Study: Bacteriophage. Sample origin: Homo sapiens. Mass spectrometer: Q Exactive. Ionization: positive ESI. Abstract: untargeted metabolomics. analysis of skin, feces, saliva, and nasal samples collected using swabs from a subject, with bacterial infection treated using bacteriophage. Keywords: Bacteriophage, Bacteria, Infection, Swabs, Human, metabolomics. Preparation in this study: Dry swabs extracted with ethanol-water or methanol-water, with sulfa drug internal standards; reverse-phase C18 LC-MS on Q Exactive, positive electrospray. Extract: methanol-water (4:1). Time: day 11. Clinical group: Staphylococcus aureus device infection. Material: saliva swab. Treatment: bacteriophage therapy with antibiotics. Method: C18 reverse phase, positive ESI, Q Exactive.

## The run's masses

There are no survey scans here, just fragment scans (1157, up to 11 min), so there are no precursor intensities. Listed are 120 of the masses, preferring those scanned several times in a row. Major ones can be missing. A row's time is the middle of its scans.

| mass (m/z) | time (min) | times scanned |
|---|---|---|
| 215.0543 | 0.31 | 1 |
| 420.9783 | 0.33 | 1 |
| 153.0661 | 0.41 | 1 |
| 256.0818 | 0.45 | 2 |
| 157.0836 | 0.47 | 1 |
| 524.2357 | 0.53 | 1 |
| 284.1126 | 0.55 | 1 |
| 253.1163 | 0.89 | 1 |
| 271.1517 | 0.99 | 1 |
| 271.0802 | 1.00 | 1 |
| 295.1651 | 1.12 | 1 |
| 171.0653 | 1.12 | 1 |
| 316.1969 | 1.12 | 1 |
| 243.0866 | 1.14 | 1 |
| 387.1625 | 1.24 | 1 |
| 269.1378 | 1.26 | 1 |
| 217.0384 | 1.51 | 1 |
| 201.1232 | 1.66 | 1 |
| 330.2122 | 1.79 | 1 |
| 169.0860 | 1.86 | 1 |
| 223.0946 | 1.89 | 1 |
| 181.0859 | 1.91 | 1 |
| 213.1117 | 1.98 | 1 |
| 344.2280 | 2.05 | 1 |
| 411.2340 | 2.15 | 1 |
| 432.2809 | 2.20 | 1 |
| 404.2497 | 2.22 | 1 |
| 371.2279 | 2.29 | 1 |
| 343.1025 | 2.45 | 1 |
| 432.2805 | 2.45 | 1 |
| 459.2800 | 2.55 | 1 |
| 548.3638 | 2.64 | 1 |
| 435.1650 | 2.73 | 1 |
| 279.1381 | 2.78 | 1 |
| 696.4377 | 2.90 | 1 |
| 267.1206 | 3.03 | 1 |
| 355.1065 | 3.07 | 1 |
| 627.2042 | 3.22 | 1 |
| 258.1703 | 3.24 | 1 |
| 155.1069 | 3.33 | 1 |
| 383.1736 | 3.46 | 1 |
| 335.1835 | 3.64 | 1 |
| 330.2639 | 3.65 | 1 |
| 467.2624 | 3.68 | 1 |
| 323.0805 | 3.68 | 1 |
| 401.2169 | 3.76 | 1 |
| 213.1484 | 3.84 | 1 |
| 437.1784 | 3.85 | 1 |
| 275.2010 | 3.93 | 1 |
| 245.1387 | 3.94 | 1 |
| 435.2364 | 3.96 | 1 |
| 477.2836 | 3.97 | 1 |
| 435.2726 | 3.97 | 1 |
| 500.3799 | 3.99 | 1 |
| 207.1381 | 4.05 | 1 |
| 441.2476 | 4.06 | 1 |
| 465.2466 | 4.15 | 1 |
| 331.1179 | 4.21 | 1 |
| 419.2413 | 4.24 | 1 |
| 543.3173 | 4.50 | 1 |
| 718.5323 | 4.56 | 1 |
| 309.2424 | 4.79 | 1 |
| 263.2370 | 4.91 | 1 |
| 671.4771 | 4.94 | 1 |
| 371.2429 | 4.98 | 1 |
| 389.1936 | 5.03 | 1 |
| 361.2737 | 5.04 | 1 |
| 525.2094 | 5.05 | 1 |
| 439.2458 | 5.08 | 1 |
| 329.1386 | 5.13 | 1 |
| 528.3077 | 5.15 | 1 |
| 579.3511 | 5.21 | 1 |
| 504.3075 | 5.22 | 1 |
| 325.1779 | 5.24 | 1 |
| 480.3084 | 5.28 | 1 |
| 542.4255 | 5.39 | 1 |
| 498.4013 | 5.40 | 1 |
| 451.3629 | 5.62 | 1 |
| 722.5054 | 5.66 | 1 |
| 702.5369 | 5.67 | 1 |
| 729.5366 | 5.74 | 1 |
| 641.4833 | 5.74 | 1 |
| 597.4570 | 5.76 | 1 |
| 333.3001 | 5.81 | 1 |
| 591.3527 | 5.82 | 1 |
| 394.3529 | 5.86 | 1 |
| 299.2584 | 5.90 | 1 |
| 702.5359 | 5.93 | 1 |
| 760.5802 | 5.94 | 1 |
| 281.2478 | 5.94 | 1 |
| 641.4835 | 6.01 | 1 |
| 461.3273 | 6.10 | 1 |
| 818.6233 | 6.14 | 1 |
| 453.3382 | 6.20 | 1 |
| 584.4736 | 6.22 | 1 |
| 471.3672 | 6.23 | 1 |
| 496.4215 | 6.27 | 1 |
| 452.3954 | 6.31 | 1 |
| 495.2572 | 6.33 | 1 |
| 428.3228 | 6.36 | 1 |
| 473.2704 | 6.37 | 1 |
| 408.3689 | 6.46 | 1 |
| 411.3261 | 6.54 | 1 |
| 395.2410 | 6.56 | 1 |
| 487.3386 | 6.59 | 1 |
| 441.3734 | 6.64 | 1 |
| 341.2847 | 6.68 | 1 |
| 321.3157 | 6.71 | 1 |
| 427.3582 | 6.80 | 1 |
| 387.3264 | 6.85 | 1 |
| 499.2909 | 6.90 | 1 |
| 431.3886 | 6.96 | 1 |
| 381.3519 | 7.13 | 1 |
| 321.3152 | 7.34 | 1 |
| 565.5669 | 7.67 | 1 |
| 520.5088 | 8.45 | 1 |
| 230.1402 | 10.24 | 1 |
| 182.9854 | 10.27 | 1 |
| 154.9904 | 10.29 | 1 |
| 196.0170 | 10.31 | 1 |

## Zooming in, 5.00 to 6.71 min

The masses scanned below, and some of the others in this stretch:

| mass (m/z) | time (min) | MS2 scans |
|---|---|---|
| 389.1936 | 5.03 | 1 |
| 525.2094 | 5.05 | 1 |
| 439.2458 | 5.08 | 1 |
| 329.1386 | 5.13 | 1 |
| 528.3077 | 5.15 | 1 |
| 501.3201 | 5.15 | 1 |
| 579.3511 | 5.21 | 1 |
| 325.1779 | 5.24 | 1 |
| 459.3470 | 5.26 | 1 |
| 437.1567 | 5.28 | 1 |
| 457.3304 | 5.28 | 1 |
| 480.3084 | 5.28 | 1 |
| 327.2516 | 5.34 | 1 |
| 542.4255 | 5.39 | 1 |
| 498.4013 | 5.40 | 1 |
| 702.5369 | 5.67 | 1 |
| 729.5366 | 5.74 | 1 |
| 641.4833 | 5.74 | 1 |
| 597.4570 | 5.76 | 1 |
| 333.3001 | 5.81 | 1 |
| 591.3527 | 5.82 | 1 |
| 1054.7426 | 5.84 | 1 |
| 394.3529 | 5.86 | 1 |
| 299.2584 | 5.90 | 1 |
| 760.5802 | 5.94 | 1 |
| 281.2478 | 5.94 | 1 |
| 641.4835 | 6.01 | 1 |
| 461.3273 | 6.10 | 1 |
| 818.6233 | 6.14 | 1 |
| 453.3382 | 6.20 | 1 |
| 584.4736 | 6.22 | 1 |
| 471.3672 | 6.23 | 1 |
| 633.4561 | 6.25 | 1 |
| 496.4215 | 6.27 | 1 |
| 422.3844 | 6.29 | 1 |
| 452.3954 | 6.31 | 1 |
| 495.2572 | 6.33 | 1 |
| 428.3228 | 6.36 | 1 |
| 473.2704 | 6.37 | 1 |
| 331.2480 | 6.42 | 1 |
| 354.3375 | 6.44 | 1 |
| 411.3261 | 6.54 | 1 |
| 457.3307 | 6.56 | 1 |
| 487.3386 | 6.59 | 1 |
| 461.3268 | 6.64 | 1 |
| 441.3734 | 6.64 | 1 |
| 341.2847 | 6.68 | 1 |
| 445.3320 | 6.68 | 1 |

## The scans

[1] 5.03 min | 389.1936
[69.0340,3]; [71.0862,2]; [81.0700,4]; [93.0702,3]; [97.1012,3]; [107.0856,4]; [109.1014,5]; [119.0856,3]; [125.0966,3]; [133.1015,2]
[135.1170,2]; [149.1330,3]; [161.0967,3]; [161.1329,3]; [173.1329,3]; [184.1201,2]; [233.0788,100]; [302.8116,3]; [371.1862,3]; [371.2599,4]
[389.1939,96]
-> Likely formula C20H30O6 ([M+Na]+, ion C20H30NaO6+). (p = 0.92).
Annotated peaks: m/z 389.1939 C20H30NaO6+ (precursor); m/z 233.0788 C11H14NaO4+; m/z 109.1014 C8H13+; m/z 81.0700 C6H9+

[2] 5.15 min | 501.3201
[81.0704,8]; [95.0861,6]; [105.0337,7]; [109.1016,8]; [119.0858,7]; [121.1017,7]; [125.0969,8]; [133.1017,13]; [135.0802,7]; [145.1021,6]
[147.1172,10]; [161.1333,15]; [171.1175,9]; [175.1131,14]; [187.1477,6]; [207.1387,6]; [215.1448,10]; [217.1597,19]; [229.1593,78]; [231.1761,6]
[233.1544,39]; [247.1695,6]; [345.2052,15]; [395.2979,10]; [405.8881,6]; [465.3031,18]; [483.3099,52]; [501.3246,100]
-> The ion is C30H45O6+. (p = 0.95).
Annotated peaks: m/z 501.3246 C30H45O6+ (precursor); m/z 483.3099 C30H43O5+ loss of H2O; m/z 345.2052 C21H29O4+; m/z 247.1695 C16H23O2+; m/z 233.1544 C15H21O2+; m/z 229.1593 C16H21O+; m/z 217.1597 C15H21O+; m/z 207.1387 C13H19O2+; m/z 187.1477 C14H19+; m/z 171.1175 C13H15+; m/z 161.1333 C12H17+; m/z 147.1172 C11H15+; m/z 145.1021 C11H13+; m/z 135.0802 C9H11O+; m/z 133.1017 C10H13+; m/z 125.0969 C8H13O+; m/z 121.1017 C9H13+; m/z 119.0858 C9H11+; m/z 109.1016 C8H13+; m/z 105.0337 C7H5O+; m/z 95.0861 C7H11+; m/z 81.0704 C6H9+

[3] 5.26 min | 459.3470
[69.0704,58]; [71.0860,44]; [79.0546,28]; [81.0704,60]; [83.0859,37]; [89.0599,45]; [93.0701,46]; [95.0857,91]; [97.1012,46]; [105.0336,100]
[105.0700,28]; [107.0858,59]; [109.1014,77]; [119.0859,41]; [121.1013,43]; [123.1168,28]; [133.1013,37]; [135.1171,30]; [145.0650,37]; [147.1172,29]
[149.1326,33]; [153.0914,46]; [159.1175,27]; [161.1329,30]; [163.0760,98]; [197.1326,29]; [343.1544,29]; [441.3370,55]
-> Likely formula C29H46O4 ([M+H]+, ion C29H47O4+). (p = 0.78).
Annotated peaks: m/z 441.3370 C29H45O3+ loss of H2O; m/z 197.1326 C15H17+; m/z 163.0760 C10H11O2+; m/z 161.1329 C12H17+; m/z 159.1175 C12H15+; m/z 153.0914 C9H13O2+; m/z 149.1326 C11H17+; m/z 147.1172 C11H15+; m/z 145.0650 C10H9O+; m/z 135.1171 C10H15+; m/z 133.1013 C10H13+; m/z 123.1168 C9H15+; m/z 121.1013 C9H13+; m/z 119.0859 C9H11+; m/z 109.1014 C8H13+; m/z 107.0858 C8H11+; m/z 105.0700 C8H9+; m/z 105.0336 C7H5O+; m/z 97.1012 C7H13+; m/z 95.0857 C7H11+; m/z 93.0701 C7H9+; m/z 83.0859 C6H11+; m/z 81.0704 C6H9+; m/z 79.0546 C6H7+; m/z 71.0860 C5H11+; m/z 69.0704 C5H9+

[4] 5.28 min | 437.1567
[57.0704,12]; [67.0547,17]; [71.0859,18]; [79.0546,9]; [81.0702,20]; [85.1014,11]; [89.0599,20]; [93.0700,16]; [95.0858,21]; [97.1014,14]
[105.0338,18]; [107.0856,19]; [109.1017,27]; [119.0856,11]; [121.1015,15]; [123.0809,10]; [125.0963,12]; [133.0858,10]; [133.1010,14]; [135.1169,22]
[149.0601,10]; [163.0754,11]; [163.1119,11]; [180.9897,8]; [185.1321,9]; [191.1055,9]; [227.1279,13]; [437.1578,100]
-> Likely formula C23H26O7 ([M+Na]+, ion C23H26NaO7+). (p = 0.90).
Annotated peaks: m/z 437.1578 C23H26NaO7+ (precursor); m/z 227.1279 C12H19O4+; m/z 191.1055 C10H16NaO2+; m/z 185.1321 C14H17+; m/z 163.1119 C11H15O+; m/z 163.0754 C10H11O2+; m/z 149.0601 C9H9O2+; m/z 135.1169 C10H15+; m/z 133.1010 C10H13+; m/z 133.0858 C6H13O3+; m/z 125.0963 C8H13O+; m/z 123.0809 C8H11O+; m/z 121.1015 C9H13+; m/z 119.0856 C9H11+; m/z 109.1017 C8H13+; m/z 107.0856 C8H11+; m/z 105.0338 C7H5O+; m/z 97.1014 C7H13+; m/z 95.0858 C7H11+; m/z 93.0700 C7H9+; m/z 89.0599 C4H9O2+; m/z 85.1014 C6H13+; m/z 81.0702 C6H9+; m/z 79.0546 C6H7+; m/z 71.0859 C5H11+; m/z 67.0547 C5H7+; m/z 57.0704 C4H9+

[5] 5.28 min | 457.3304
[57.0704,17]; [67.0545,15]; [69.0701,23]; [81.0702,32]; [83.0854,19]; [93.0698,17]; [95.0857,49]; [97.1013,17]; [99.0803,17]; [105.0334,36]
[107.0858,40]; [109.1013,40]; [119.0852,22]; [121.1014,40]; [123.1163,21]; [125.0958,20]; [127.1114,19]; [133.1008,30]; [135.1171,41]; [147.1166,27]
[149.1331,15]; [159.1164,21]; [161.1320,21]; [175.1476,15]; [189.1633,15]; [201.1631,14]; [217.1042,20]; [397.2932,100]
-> Best ion formula, uncertain: C29H45O4+. (p = 0.55).
Annotated peaks: m/z 201.1631 C15H21+; m/z 189.1633 C14H21+; m/z 175.1476 C13H19+; m/z 161.1320 C12H17+; m/z 159.1164 C12H15+; m/z 149.1331 C11H17+; m/z 147.1166 C11H15+; m/z 135.1171 C10H15+; m/z 133.1008 C10H13+; m/z 127.1114 C8H15O+; m/z 125.0958 C8H13O+; m/z 123.1163 C9H15+; m/z 121.1014 C9H13+; m/z 119.0852 C9H11+; m/z 109.1013 C8H13+; m/z 107.0858 C8H11+; m/z 105.0334 C7H5O+; m/z 99.0803 C6H11O+; m/z 97.1013 C7H13+; m/z 95.0857 C7H11+; m/z 93.0698 C7H9+; m/z 83.0854 C6H11+; m/z 81.0702 C6H9+; m/z 69.0701 C5H9+; m/z 67.0545 C5H7+; m/z 57.0704 C4H9+
Structure candidates for C29H44O4 [M+H]+, most likely first: CC(C)=CCCC1=C2C(CC3(C)C2CC(O)C2C4(C)CCC(O)C(C)C4CCC23C)OC1=O, p=14%; none of these, p=86%

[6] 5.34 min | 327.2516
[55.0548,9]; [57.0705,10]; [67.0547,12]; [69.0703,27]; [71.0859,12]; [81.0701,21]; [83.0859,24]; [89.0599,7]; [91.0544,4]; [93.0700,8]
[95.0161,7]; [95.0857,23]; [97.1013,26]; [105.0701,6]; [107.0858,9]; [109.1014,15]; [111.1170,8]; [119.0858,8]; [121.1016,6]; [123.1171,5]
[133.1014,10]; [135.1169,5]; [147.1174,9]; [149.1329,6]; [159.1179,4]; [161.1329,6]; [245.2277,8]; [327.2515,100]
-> Likely formula C19H34O4 ([M+H]+, ion C19H35O4+). (p = 0.73).
Annotated peaks: m/z 327.2515 C19H35O4+ (precursor); m/z 161.1329 C12H17+; m/z 159.1179 C12H15+; m/z 149.1329 C11H17+; m/z 147.1174 C11H15+; m/z 135.1169 C10H15+; m/z 133.1014 C10H13+; m/z 123.1171 C9H15+; m/z 121.1016 C9H13+; m/z 119.0858 C9H11+; m/z 111.1170 C8H15+; m/z 109.1014 C8H13+; m/z 107.0858 C8H11+; m/z 105.0701 C8H9+; m/z 97.1013 C7H13+; m/z 95.0857 C7H11+; m/z 93.0700 C7H9+; m/z 91.0544 C7H7+; m/z 83.0859 C6H11+; m/z 81.0701 C6H9+; m/z 71.0859 C5H11+; m/z 69.0703 C5H9+; m/z 67.0547 C5H7+; m/z 57.0705 C4H9+; m/z 55.0548 C4H7+

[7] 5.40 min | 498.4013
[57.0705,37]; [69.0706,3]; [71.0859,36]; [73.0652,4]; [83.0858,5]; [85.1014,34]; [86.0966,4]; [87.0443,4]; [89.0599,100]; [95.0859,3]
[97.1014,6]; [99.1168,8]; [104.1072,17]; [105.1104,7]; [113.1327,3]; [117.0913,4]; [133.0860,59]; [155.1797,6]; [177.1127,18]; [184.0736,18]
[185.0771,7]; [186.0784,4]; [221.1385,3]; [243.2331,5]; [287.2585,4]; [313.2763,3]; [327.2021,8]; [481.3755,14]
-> Likely formula C25H52O8 ([M+NH4]+, ion C25H56NO8+). (p = 0.97).
Annotated peaks: m/z 481.3755 C25H53O8+ loss of NH3; m/z 327.2021 C14H31O8+; m/z 243.2331 C15H31O2+; m/z 177.1127 C8H17O4+; m/z 155.1797 C11H23+; m/z 133.0860 C6H13O3+; m/z 99.1168 C7H15+; m/z 97.1014 C7H13+; m/z 89.0599 C4H9O2+; m/z 87.0443 C4H7O2+; m/z 85.1014 C6H13+; m/z 83.0858 C6H11+; m/z 73.0652 C4H9O+; m/z 71.0859 C5H11+; m/z 57.0705 C4H9+
Structure candidates for C25H52O8 [M+NH4]+, most likely first: CCCCCCCCCCCOCCOCCOCCOCCOCCOCCOCCO, p=47%; none of these, p=53%

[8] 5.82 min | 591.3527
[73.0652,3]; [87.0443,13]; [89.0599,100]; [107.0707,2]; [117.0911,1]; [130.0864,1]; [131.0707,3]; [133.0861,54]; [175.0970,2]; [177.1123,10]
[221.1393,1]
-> Level 4: C33H51O9+.
Annotated peaks: m/z 87.0443 C4H7O2+

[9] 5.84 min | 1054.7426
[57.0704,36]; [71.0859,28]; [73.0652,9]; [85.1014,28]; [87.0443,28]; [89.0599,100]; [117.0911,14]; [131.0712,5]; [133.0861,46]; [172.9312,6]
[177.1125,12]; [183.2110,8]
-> Best ion formula, uncertain: C51H108NO20+. (p = 0.69). Class: Organooxygen compounds.
Annotated peaks: m/z 183.2110 C13H27+; m/z 177.1125 C8H17O4+; m/z 133.0861 C6H13O3+; m/z 131.0712 C6H11O3+; m/z 117.0911 C6H13O2+; m/z 89.0599 C4H9O2+; m/z 87.0443 C4H7O2+; m/z 85.1014 C6H13+; m/z 73.0652 C4H9O+; m/z 71.0859 C5H11+; m/z 57.0704 C4H9+
Structure candidates for C51H104O20 [M+NH4]+, most likely first: CCCCCCCCCCCCCOCCOCCOCCOCCOCCOCCOCCOCCOCCOCCOCCOCCOCCOCCOCCOCCOCCOCCOCCO, p=24%; CC(C)CCCCCCCCCCOCCOCCOCCOCCOCCOCCOCCOCCOCCOCCOCCOCCOCCOCCOCCOCCOCCOCCOCCO, p=5%; none of these, p=71%

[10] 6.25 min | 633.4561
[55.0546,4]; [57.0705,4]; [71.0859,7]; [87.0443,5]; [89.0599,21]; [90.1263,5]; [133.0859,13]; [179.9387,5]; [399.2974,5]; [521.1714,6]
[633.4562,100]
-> Likely formula C32H66O10 ([M+Na]+, ion C32H66NaO10+). (p = 0.92). Class: Organooxygen compounds. This ion alone may not settle the call.
Annotated peaks: m/z 633.4562 C32H66NaO10+ (precursor); m/z 133.0859 C6H13O3+; m/z 89.0599 C4H9O2+; m/z 87.0443 C4H7O2+; m/z 71.0859 C5H11+; m/z 57.0705 C4H9+; m/z 55.0546 C4H7+

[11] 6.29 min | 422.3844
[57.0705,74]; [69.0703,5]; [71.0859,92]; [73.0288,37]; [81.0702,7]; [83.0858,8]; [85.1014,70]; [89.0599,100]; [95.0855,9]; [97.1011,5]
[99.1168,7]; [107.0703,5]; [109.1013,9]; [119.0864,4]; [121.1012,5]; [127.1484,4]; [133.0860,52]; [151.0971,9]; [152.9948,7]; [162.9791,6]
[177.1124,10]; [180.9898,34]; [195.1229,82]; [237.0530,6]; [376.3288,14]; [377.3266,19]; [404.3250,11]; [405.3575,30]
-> Likely formula C23H48O5 ([M+NH4]+, ion C23H52NO5+). (p = 0.94).
Annotated peaks: m/z 405.3575 C23H49O5+ loss of NH3; m/z 377.3266 C21H45O5+ loss of C2H7N; m/z 195.1229 C8H19O5+; m/z 151.0971 C6H15O4+; m/z 121.1012 C9H13+; m/z 109.1013 C8H13+; m/z 107.0703 C4H11O3+; m/z 99.1168 C7H15+; m/z 97.1011 C7H13+; m/z 95.0855 C7H11+; m/z 85.1014 C6H13+; m/z 83.0858 C6H11+; m/z 81.0702 C6H9+; m/z 73.0288 C3H5O2+; m/z 71.0859 C5H11+; m/z 69.0703 C5H9+; m/z 57.0705 C4H9+
Structure candidates for C23H48O5 [M+NH4]+, most likely first: 2-[2-[2-(2-pentadecoxyethoxy)ethoxy]ethoxy]ethanol, CCCCCCCCCCCCCCCOCCOCCOCCOCCO, p=62%; none of these, p=38%

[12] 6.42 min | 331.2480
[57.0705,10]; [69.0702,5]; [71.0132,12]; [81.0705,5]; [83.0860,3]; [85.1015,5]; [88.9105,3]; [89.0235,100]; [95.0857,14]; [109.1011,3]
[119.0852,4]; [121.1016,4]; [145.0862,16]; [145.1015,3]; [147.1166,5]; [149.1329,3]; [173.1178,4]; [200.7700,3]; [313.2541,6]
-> Likely formula C18H34O5 ([M+H]+, ion C18H35O5+). (p = 0.97).
Annotated peaks: m/z 147.1166 C11H15+; m/z 145.0862 C7H13O3+; m/z 95.0857 C7H11+; m/z 89.0235 C3H5O3+; m/z 85.1015 C6H13+; m/z 81.0705 C6H9+; m/z 71.0132 C3H3O2+; m/z 69.0702 C5H9+; m/z 57.0705 C4H9+

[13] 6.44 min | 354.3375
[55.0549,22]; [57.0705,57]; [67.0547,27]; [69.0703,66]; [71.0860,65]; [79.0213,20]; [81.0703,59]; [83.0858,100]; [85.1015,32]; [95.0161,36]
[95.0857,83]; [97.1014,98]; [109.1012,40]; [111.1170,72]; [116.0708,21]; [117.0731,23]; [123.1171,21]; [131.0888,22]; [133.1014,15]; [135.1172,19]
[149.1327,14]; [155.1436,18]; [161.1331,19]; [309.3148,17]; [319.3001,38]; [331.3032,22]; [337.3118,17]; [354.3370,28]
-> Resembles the [M+H]+ spectrum of FA 22:1 amide (m/z 338.3417); the precursor differs by +O. Likely C22H43NO2, observed as [M+H]+. The scaffold is a hypothesis.
Annotated peaks: m/z 354.3370 C22H44NO2+ (precursor); m/z 337.3118 C22H41O2+ loss of NH3; m/z 319.3001 C22H39O+ loss of H2O + NH3; m/z 149.1327 C11H17+; m/z 135.1172 C10H15+; m/z 123.1171 C9H15+; m/z 116.0708 C5H10NO2+; m/z 111.1170 C8H15+; m/z 109.1012 C8H13+; m/z 97.1014 C7H13+; m/z 95.0857 C7H11+; m/z 85.1015 C6H13+; m/z 83.0858 C6H11+; m/z 81.0703 C6H9+; m/z 71.0860 C5H11+; m/z 69.0703 C5H9+; m/z 67.0547 C5H7+; m/z 57.0705 C4H9+; m/z 55.0549 C4H7+

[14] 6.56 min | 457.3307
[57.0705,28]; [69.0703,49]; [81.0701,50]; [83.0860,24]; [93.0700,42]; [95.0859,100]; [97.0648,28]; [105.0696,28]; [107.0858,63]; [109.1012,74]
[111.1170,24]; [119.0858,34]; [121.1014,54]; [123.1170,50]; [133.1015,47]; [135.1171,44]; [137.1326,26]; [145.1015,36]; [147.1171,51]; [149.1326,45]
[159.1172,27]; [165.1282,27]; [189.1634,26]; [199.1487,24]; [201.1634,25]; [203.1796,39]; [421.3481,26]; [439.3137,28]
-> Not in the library, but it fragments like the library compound (CC(=CCCC(C)C1CCC2(C)C3=CCC4C(C)(C)C(=O)CCC4(C)C3CCC12C)C(=O)O) offset by +1.9793 = +O -CH2. That gives C29H44O4 ([M+H]+). The formula is firmer than the structure.
Annotated peaks: m/z 203.1796 C15H23+; m/z 201.1634 C15H21+; m/z 199.1487 C15H19+; m/z 189.1634 C14H21+; m/z 165.1282 C11H17O+; m/z 159.1172 C12H15+; m/z 149.1326 C11H17+; m/z 147.1171 C11H15+; m/z 145.1015 C11H13+; m/z 137.1326 C10H17+; m/z 135.1171 C10H15+; m/z 133.1015 C10H13+; m/z 123.1170 C9H15+; m/z 121.1014 C9H13+; m/z 119.0858 C9H11+; m/z 109.1012 C8H13+; m/z 107.0858 C8H11+; m/z 105.0696 C8H9+; m/z 97.0648 C6H9O+; m/z 95.0859 C7H11+; m/z 93.0700 C7H9+; m/z 83.0860 C6H11+; m/z 81.0701 C6H9+; m/z 69.0703 C5H9+

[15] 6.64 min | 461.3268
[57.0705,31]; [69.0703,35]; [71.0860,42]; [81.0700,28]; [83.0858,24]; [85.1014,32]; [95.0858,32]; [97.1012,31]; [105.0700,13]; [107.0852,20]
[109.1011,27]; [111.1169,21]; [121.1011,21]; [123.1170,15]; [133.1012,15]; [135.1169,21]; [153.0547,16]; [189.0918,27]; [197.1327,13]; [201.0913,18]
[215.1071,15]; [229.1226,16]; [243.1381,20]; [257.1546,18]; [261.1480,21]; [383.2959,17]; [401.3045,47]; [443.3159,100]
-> The ion is C28H45O5+. (p = 0.99).
Annotated peaks: m/z 443.3159 C28H43O4+ loss of H2O; m/z 401.3045 C26H41O3+ loss of C2H4O2; m/z 383.2959 C26H39O2+ loss of C2H6O3; m/z 261.1480 C16H21O3+; m/z 257.1546 C17H21O2+; m/z 243.1381 C16H19O2+; m/z 229.1226 C15H17O2+; m/z 215.1071 C14H15O2+; m/z 201.0913 C13H13O2+; m/z 197.1327 C15H17+; m/z 189.0918 C12H13O2+; m/z 153.0547 C8H9O3+; m/z 135.1169 C10H15+; m/z 133.1012 C10H13+; m/z 123.1170 C9H15+; m/z 121.1011 C9H13+; m/z 111.1169 C8H15+; m/z 109.1011 C8H13+; m/z 107.0852 C8H11+; m/z 105.0700 C8H9+; m/z 97.1012 C7H13+; m/z 95.0858 C7H11+; m/z 85.1014 C6H13+; m/z 83.0858 C6H11+; m/z 81.0700 C6H9+; m/z 71.0860 C5H11+; m/z 69.0703 C5H9+; m/z 57.0705 C4H9+

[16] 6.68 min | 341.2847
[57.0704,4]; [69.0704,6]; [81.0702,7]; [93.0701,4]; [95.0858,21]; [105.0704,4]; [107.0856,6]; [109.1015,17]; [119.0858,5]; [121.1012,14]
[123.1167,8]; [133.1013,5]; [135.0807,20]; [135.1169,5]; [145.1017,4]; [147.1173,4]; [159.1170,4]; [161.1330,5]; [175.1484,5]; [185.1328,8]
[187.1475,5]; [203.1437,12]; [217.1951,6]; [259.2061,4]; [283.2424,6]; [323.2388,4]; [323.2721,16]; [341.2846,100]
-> The ion is C24H37O+. (p = 0.94).
Annotated peaks: m/z 341.2846 C24H37O+ (precursor); m/z 283.2424 C21H31+ loss of C3H6O; m/z 259.2061 C18H27O+ loss of C6H10; m/z 217.1951 C16H25+; m/z 203.1437 C14H19O+; m/z 187.1475 C14H19+; m/z 185.1328 C14H17+; m/z 175.1484 C13H19+; m/z 161.1330 C12H17+; m/z 159.1170 C12H15+; m/z 147.1173 C11H15+; m/z 145.1017 C11H13+; m/z 135.1169 C10H15+; m/z 135.0807 C9H11O+; m/z 133.1013 C10H13+; m/z 123.1167 C9H15+; m/z 121.1012 C9H13+; m/z 119.0858 C9H11+; m/z 109.1015 C8H13+; m/z 107.0856 C8H11+; m/z 105.0704 C8H9+; m/z 95.0858 C7H11+; m/z 93.0701 C7H9+; m/z 81.0702 C6H9+; m/z 69.0704 C5H9+; m/z 57.0704 C4H9+

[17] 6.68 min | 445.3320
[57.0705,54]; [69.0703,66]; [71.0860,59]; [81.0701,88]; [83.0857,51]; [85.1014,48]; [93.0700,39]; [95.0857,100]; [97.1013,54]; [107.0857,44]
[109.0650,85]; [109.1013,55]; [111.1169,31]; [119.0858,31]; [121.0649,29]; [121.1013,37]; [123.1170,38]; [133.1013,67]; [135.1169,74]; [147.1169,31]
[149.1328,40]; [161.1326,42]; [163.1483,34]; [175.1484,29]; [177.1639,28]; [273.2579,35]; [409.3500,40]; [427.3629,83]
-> The ion is C28H45O4+. (p = 0.99).
Annotated peaks: m/z 273.2579 C20H33+; m/z 177.1639 C13H21+; m/z 175.1484 C13H19+; m/z 163.1483 C12H19+; m/z 161.1326 C12H17+; m/z 149.1328 C11H17+; m/z 147.1169 C11H15+; m/z 135.1169 C10H15+; m/z 133.1013 C10H13+; m/z 123.1170 C9H15+; m/z 121.1013 C9H13+; m/z 121.0649 C8H9O+; m/z 119.0858 C9H11+; m/z 111.1169 C8H15+; m/z 109.1013 C8H13+; m/z 109.0650 C7H9O+; m/z 107.0857 C8H11+; m/z 97.1013 C7H13+; m/z 95.0857 C7H11+; m/z 93.0700 C7H9+; m/z 85.1014 C6H13+; m/z 83.0857 C6H11+; m/z 81.0701 C6H9+; m/z 71.0860 C5H11+; m/z 69.0703 C5H9+; m/z 57.0705 C4H9+

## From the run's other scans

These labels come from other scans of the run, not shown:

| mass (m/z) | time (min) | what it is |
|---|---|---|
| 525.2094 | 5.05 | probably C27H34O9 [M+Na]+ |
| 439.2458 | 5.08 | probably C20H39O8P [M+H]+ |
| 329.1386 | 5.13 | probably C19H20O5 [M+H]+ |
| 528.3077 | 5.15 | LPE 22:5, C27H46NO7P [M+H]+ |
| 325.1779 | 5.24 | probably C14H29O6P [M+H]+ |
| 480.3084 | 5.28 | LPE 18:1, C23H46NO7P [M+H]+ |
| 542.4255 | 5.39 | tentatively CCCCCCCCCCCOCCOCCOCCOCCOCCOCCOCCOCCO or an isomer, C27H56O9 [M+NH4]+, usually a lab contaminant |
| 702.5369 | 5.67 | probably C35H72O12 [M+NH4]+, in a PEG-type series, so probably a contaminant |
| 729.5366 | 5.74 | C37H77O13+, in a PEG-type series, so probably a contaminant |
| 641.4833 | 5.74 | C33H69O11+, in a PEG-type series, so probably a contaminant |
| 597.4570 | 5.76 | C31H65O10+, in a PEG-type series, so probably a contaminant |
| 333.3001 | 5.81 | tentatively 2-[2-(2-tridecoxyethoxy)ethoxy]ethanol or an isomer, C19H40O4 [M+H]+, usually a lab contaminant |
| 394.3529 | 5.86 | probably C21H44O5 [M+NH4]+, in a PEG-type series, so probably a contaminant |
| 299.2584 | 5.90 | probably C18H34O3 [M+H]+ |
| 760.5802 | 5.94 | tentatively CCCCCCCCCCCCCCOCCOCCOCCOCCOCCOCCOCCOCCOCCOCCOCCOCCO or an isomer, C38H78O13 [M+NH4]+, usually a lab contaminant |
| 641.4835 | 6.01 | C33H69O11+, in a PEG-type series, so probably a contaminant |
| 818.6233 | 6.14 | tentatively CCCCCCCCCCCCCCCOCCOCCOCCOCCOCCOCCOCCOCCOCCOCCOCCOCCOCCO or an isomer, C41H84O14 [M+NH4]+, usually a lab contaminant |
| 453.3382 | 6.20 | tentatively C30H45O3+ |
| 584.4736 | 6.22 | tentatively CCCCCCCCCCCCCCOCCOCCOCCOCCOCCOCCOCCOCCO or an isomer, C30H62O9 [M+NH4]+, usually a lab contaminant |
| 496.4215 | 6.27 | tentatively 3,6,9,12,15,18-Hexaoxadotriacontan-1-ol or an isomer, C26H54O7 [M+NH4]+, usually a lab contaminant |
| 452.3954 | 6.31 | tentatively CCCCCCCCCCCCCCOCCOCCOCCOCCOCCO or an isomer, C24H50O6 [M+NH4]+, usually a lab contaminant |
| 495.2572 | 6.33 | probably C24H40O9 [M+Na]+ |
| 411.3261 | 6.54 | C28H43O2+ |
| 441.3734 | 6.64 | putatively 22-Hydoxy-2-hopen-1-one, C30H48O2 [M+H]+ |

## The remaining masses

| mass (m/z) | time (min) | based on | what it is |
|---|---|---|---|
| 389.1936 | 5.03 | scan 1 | probably C20H30O6 [M+Na]+ |
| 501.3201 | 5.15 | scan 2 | C30H45O6+ |
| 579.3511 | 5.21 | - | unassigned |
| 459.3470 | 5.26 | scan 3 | probably C29H46O4 [M+H]+ |
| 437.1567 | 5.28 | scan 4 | probably C23H26O7 [M+Na]+ |
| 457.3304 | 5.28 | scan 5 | tentatively C29H45O4+ |
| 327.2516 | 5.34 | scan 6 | probably C19H34O4 [M+H]+ |
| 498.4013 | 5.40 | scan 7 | probably C25H52O8 [M+NH4]+ |
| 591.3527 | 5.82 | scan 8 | C33H51O9+ |
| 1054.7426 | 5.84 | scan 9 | tentatively C51H108NO20+, in a PEG-type series, so probably a contaminant |
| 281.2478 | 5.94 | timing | probably [M+H-H2O]+ of the molecule that gives 299.2584 (C18H34O3) |
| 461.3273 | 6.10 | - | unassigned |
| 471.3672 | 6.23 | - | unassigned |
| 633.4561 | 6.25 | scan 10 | probably C32H66O10 [M+Na]+ |
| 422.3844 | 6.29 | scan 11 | probably C23H48O5 [M+NH4]+, in a PEG-type series, so probably a contaminant |
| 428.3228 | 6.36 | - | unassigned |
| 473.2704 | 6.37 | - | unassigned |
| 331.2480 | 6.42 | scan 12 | probably C18H34O5 [M+H]+ |
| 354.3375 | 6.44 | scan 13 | probably C22H43NO2 [M+H]+ |
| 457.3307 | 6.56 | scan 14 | probably C29H44O4 [M+H]+ |
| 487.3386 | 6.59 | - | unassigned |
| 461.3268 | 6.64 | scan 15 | C28H45O5+ |
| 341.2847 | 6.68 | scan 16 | C24H37O+ |
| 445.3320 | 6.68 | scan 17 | C28H45O4+ |

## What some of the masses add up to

- At 5.90 min, 2 masses probably come from one molecule, C18H34O3: 299.2584 [M+H]+ and 281.2478 [M+H-H2O]+.